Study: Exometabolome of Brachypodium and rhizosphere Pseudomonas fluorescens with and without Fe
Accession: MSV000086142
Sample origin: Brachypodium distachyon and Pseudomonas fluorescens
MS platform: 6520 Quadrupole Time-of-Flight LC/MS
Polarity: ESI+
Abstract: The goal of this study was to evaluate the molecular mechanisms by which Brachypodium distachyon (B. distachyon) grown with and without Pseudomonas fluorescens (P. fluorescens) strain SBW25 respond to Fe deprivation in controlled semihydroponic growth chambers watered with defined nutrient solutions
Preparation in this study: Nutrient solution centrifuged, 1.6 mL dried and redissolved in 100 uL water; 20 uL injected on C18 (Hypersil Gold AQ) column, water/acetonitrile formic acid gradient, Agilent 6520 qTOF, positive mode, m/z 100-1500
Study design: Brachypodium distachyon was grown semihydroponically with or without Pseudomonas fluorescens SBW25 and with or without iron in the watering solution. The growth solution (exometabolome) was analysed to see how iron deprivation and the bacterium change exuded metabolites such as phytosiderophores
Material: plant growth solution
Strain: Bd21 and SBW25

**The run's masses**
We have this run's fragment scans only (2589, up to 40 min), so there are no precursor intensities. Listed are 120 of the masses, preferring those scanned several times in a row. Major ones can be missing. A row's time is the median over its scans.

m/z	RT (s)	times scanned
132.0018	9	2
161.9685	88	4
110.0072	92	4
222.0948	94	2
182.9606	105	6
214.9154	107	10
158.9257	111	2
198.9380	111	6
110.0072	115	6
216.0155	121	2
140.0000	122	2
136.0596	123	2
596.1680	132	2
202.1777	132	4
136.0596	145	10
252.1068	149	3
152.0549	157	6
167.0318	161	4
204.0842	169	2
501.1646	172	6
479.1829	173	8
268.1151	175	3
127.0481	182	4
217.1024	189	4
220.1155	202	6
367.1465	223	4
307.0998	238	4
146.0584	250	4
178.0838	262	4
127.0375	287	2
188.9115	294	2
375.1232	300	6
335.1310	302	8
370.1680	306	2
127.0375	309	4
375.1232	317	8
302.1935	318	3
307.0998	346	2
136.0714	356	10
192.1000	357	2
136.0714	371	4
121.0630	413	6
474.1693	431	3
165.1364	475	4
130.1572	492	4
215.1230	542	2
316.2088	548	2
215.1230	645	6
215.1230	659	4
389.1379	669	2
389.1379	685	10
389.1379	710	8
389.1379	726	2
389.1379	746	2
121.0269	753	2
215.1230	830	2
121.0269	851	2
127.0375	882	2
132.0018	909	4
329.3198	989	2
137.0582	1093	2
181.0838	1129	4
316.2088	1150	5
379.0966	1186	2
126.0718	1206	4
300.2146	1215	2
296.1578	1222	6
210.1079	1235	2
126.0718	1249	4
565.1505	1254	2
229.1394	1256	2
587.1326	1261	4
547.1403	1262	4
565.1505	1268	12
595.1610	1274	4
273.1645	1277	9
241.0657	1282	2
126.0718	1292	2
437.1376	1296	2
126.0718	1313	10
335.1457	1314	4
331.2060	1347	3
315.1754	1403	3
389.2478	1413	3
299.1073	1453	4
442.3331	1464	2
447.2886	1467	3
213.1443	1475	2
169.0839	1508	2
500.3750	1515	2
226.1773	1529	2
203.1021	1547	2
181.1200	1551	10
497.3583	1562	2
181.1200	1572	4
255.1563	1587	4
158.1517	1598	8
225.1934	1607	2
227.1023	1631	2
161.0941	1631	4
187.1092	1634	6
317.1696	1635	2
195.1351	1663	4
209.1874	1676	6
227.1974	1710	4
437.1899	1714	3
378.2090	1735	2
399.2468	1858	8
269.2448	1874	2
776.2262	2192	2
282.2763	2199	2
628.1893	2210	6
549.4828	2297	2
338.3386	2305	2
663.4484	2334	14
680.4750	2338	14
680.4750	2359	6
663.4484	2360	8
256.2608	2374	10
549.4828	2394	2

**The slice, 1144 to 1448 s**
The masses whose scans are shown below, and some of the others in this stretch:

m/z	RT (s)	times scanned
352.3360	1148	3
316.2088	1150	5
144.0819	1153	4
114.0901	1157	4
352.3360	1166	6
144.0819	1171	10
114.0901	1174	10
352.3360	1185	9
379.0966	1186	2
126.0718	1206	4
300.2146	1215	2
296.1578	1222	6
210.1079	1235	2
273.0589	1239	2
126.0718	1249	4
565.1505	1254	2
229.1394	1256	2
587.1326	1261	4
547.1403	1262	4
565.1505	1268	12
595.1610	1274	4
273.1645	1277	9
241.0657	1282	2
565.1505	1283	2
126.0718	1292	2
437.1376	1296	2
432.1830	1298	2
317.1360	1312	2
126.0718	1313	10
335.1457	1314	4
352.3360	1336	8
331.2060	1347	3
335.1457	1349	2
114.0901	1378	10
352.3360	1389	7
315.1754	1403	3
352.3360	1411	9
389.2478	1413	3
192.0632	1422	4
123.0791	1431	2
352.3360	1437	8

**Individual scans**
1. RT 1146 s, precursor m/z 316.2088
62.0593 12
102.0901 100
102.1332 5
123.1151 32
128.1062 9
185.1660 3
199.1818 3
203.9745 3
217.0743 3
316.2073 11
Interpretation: C16H30NO5+; most likely C16H29NO5 as [M+H]+. No structure assigned. A better scan would help confirm this. Estimated probability 0.71.
Fragment ions:
- 62.0593 C2H8NO+
- 102.0901 C5H12NO+
- 123.1151 C9H15+
- 128.1062 C7H14NO+
- 316.2073 precursor

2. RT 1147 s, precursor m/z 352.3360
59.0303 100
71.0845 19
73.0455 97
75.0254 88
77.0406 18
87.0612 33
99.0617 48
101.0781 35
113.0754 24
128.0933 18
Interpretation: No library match. No confident formula. Low-mass fragments fit 71.0845 C5H11+.

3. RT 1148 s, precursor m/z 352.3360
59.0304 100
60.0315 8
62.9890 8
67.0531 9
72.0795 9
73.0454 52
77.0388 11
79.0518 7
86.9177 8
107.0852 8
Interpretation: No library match. No confident formula. Low-mass fragments fit 107.0852 C8H11+, 77.0388 C6H5+, 72.0795 C4H10N+, 67.0531 C5H7+.

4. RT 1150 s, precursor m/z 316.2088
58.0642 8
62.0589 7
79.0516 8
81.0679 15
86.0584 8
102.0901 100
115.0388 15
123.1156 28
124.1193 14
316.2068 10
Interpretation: C16H30NO5+; most likely C16H29NO5 as [M+H]+. No structure assigned. Estimated probability 0.87.
Candidates for C16H29NO5 [M+H]+, with the chance of each:
- 11% COC(=O)CCC(=O)OCCN1C(C)(C)CC(O)CC1(C)C
- 3% CC1(C)CC(OC(=O)CCCC(=O)O)CC(C)(C)N1CCO (in silico)
- 3% COC(=O)CCC(=O)OC1CC(C)(C)N(CCO)C(C)(C)C1 (in silico)
- 83% something else
Fragment ions:
- 58.0642 C3H8N+
- 62.0589 C2H8NO+
- 86.0584 C4H8NO+
- 102.0901 C5H12NO+
- 115.0388 C5H7O3+
- 123.1156 C9H15+
- 316.2068 precursor

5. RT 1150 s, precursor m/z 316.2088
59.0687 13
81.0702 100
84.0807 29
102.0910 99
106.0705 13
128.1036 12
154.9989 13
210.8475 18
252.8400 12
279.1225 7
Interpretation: C16H30NO5+; most likely C16H29NO5 as [M+H]+. No structure assigned. A better scan would help confirm this. Estimated probability 0.71.
Fragment ions:
- 81.0702 C6H9+
- 84.0807 C5H10N+
- 102.0910 C5H12NO+

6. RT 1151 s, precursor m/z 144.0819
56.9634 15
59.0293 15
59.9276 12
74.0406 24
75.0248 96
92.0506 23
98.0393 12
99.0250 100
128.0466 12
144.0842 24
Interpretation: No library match. No confident formula. Neutral losses: C2H7N to 99.0250, C2H6O to 98.0393.

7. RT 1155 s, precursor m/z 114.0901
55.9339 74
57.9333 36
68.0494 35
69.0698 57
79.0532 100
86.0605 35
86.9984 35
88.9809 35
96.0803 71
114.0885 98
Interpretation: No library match. No confident formula. Neutral losses: H2O to 96.0803, H2O + NH3 to 79.0532, CH3NO to 69.0698, C2H6O to 68.0494. Low-mass fragments fit 96.0803 C6H10N+, 69.0698 C5H9+, 68.0494 C4H6N+.

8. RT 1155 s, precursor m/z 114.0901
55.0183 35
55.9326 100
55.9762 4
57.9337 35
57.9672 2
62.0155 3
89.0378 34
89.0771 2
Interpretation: Ion formula C6H12NO+; adduct and structure open. A better scan would help confirm this. Some main peaks are unassigned, so the spectrum may be mixed.

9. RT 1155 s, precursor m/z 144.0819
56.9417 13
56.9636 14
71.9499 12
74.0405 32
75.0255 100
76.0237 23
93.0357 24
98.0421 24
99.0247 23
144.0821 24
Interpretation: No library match. No confident formula. Neutral losses: C2H7N to 99.0247.

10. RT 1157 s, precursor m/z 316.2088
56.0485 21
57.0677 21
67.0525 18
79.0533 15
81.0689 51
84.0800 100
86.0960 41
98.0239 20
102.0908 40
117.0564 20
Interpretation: C16H30NO5+; most likely C16H29NO5 as [M+H]+. No structure assigned. Estimated probability 0.72.
Fragment ions:
- 56.0485 C3H6N+
- 79.0533 C6H7+
- 81.0689 C6H9+
- 84.0800 C5H10N+
- 86.0960 C5H12N+
- 98.0239 C4H4NO2+
- 102.0908 C5H12NO+
- 117.0564 C8H7N+•

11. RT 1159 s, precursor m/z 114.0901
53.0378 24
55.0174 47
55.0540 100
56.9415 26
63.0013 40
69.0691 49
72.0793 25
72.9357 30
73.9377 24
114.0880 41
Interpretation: C6H12NO+; most likely C6H11NO as [M+H]+. No structure assigned. Estimated probability 0.89.
Candidates for C6H11NO [M+H]+, with the chance of each:
- 6% Caprolactam, OC1=NCCCCC1
- 4% 1-aminohex-5-en-2-one, C=CCCC(=O)CN
- 90% something else
Fragment ions:
- 53.0378 C4H5+
- 55.0174 C3H3O+
- 55.0540 C4H7+
- 69.0691 C5H9+
- 72.0793 C4H10N+

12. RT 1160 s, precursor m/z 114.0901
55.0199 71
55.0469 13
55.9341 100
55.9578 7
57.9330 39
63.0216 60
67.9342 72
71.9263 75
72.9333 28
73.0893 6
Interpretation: Ion formula probably C6H12NO+. A better scan would help confirm this. Some main peaks are unassigned, so the spectrum may be mixed.

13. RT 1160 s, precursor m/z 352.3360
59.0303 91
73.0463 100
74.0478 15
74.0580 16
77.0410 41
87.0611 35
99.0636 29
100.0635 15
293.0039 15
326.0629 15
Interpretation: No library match. No confident formula.

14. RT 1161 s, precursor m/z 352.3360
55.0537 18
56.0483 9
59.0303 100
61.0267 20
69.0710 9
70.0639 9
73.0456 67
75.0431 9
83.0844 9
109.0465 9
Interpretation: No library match. No confident formula. Low-mass fragments fit 83.0844 C6H11+, 75.0431 C3H7O2+, 70.0639 C4H8N+, 56.0483 C3H6N+, 55.0537 C4H7+.

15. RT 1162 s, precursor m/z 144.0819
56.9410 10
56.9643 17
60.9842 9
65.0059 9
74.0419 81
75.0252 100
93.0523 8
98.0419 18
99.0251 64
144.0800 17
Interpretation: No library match. No confident formula. Neutral losses: C2H7N to 99.0251.

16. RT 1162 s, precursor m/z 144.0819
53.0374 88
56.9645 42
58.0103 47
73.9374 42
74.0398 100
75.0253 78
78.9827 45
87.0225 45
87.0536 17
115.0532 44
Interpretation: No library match. No confident formula. Low-mass fragments fit 53.0374 C4H5+.

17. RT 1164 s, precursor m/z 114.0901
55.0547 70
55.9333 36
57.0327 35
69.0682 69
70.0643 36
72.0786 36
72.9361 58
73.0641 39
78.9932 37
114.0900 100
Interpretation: Ion formula C6H12NO+; adduct and structure open. Some main peaks are unassigned, so the spectrum may be mixed.

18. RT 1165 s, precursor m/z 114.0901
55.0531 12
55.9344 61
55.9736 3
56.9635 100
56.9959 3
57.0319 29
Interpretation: Ion formula C6H12NO+; adduct and structure open. A better scan would help confirm this. Some main peaks are unassigned, so the spectrum may be mixed.

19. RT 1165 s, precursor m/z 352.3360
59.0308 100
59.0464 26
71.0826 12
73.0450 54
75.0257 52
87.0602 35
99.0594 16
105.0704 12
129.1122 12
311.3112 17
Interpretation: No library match. No confident formula.

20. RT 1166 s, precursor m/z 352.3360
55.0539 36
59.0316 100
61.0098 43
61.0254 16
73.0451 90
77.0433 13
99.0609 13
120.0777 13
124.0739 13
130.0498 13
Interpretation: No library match. No confident formula. Low-mass fragments fit 130.0498 C5H8NO3+, 55.0539 C4H7+.

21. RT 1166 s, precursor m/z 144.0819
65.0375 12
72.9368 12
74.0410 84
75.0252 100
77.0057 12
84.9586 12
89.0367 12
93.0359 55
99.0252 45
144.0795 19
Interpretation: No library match. No confident formula. Neutral losses: C2H7N to 99.0252.

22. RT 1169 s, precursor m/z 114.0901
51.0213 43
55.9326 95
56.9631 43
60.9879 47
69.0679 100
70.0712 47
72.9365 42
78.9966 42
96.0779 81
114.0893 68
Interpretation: Ion formula C6H12NO+; adduct and structure open. Some main peaks are unassigned, so the spectrum may be mixed.

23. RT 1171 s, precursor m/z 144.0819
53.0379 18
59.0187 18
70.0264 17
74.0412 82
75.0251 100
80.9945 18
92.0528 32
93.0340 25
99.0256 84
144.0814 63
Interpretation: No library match. No confident formula. Low-mass fragments fit 53.0379 C4H5+.

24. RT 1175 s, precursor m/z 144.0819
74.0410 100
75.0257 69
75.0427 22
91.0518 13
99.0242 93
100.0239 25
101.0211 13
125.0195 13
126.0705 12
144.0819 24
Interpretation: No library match. No confident formula. Neutral losses: H2O to 126.0705, C2H7N to 99.0242.

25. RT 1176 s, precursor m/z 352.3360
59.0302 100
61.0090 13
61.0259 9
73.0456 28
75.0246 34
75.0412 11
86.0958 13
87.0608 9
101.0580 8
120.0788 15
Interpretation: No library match. No confident formula. Low-mass fragments fit 86.0958 C5H12N+.

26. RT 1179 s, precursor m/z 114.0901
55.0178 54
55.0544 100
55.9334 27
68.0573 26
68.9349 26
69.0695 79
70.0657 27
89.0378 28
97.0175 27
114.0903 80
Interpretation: Ion formula C6H12NO+; adduct and structure open. Estimated probability 0.99.
Candidates, with the chance of each:
- 22% Leucine, CC(C)CC(N)C(=O)O as [M+H-H2O]+
- 10% Caprolactam, OC1=NCCCCC1 as [M+H]+
- 6% 2,3-dimethyl-2,3-dihydro-1H-pyrrol-5-ol, CC1C=C(O)NC1C as [M+H]+
- 62% something else
Fragment ions:
- 55.0178 C3H3O+
- 55.0544 C4H7+
- 69.0695 C5H9+
- 114.0903 precursor

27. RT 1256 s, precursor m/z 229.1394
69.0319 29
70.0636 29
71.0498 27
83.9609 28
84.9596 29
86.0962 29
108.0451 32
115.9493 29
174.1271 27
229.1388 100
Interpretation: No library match. No confident formula. Low-mass fragments fit 70.0636 C4H8N+. Often a marker: 70.0636 (proline immonium); isomers are possible.

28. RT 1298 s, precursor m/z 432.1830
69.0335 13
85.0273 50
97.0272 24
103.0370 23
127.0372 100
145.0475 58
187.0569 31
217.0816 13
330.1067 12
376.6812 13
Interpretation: Ion formula probably C19H30NO10+. Estimated probability 0.84.
Fragment ions:
- 69.0335 C4H5O+
- 85.0273 C4H5O2+
- 97.0272 C5H5O2+
- 103.0370 C4H7O3+
- 127.0372 C6H7O3+
- 145.0475 C6H9O4+
- 330.1067 C18H18O6+•

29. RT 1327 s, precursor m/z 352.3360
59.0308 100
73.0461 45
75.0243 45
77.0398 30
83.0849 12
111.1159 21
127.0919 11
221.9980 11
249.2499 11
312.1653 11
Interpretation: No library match. No confident formula. Low-mass fragments fit 111.1159 C8H15+, 83.0849 C6H11+.

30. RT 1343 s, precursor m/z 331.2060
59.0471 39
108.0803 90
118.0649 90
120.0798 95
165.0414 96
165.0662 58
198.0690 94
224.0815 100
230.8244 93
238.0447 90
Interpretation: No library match. No confident formula. Low-mass fragments fit 120.0798 C8H10N+, 118.0649 C8H8N+, 108.0803 C7H10N+. Often a marker: 120.0798 (phenylalanine immonium); isomers are possible.

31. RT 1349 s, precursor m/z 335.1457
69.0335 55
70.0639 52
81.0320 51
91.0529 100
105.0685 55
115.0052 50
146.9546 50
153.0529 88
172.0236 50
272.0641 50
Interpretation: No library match. No confident formula. Low-mass fragments fit 105.0685 C8H9+, 91.0529 C7H7+, 70.0639 C4H8N+, 69.0335 C4H5O+. Often a marker: 91.0529 (benzyl or tropylium), 70.0639 (proline immonium); isomers are possible.

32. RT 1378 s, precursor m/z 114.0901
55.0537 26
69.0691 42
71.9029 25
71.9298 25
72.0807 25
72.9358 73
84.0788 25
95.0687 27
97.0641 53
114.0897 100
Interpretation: C6H12NO+; most likely C6H11NO as [M+H]+. No structure assigned.

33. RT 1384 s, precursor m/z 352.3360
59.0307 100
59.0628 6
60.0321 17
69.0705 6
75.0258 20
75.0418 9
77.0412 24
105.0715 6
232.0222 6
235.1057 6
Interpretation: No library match. No confident formula.

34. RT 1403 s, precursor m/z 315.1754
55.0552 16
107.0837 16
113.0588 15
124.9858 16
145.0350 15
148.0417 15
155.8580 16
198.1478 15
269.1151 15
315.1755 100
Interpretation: Ion formula probably C14H28NaO6+.

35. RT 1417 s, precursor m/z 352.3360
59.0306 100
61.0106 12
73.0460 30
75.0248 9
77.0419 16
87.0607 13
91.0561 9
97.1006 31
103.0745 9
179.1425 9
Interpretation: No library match. No confident formula. Low-mass fragments fit 97.1006 C7H13+.

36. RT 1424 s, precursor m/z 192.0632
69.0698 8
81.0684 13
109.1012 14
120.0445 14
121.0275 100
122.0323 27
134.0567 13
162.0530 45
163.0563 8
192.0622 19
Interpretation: Ion formula probably C10H10NO3+. Estimated probability 0.57.
Fragment ions:
- 121.0275 C7H5O2+
- 162.0530 C9H8NO2+
- 192.0622 precursor

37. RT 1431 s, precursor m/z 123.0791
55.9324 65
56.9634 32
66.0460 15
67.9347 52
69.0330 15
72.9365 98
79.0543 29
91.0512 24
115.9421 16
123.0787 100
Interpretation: Ion formula probably C8H11O+. A better scan would help confirm this. Some main peaks are unassigned, so the spectrum may be mixed.

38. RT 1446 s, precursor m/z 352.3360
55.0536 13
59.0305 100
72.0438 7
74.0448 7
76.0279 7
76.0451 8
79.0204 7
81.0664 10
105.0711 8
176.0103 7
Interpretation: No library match. No confident formula. Low-mass fragments fit 72.0438 C3H6NO+, 55.0536 C4H7+.

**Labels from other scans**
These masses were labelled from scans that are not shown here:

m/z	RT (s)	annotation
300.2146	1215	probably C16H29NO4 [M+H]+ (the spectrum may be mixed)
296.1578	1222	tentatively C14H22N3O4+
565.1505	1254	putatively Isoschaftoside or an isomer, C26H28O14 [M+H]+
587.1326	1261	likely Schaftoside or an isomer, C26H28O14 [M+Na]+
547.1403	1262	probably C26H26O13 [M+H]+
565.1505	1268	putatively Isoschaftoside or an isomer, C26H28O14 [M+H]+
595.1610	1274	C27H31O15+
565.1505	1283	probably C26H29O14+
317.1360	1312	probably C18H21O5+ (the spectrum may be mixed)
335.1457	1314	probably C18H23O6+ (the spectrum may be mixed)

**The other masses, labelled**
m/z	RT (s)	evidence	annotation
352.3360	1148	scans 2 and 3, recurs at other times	unlabelled (perhaps background, or a peak's tail)
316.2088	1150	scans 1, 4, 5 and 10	probably C16H29NO5 [M+H]+
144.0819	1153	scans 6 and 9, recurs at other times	unlabelled (perhaps background, or a peak's tail)
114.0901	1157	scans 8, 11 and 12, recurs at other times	probably C6H11NO [M+H]+ (perhaps background, or a peak's tail)
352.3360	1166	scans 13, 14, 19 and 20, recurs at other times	unlabelled (perhaps background, or a peak's tail)
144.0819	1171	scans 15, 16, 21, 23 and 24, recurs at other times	unlabelled (perhaps background, or a peak's tail)
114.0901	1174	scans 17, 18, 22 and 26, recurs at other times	probably C6H12NO+ (the spectrum may be mixed) (perhaps background, or a peak's tail)
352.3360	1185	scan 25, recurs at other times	unlabelled (perhaps background, or a peak's tail)
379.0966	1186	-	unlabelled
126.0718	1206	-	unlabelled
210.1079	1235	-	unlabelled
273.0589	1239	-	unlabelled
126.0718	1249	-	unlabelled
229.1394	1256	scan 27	unlabelled
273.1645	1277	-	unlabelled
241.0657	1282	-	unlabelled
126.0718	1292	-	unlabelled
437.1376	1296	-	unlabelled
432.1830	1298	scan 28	tentatively C19H30NO10+
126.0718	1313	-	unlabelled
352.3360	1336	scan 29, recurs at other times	unlabelled (perhaps background, or a peak's tail)
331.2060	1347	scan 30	unlabelled
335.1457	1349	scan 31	unlabelled
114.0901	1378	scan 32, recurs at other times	probably C6H11NO [M+H]+ (perhaps background, or a peak's tail)
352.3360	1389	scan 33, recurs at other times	unlabelled (perhaps background, or a peak's tail)
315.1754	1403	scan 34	tentatively C14H28NaO6+
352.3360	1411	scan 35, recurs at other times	unlabelled (perhaps background, or a peak's tail)
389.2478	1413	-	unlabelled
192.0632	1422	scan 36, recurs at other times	tentatively C10H10NO3+ (perhaps background, or a peak's tail)
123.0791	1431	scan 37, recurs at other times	tentatively C8H11O+ (the spectrum may be mixed) (perhaps background, or a peak's tail)
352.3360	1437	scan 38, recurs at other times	unlabelled (perhaps background, or a peak's tail)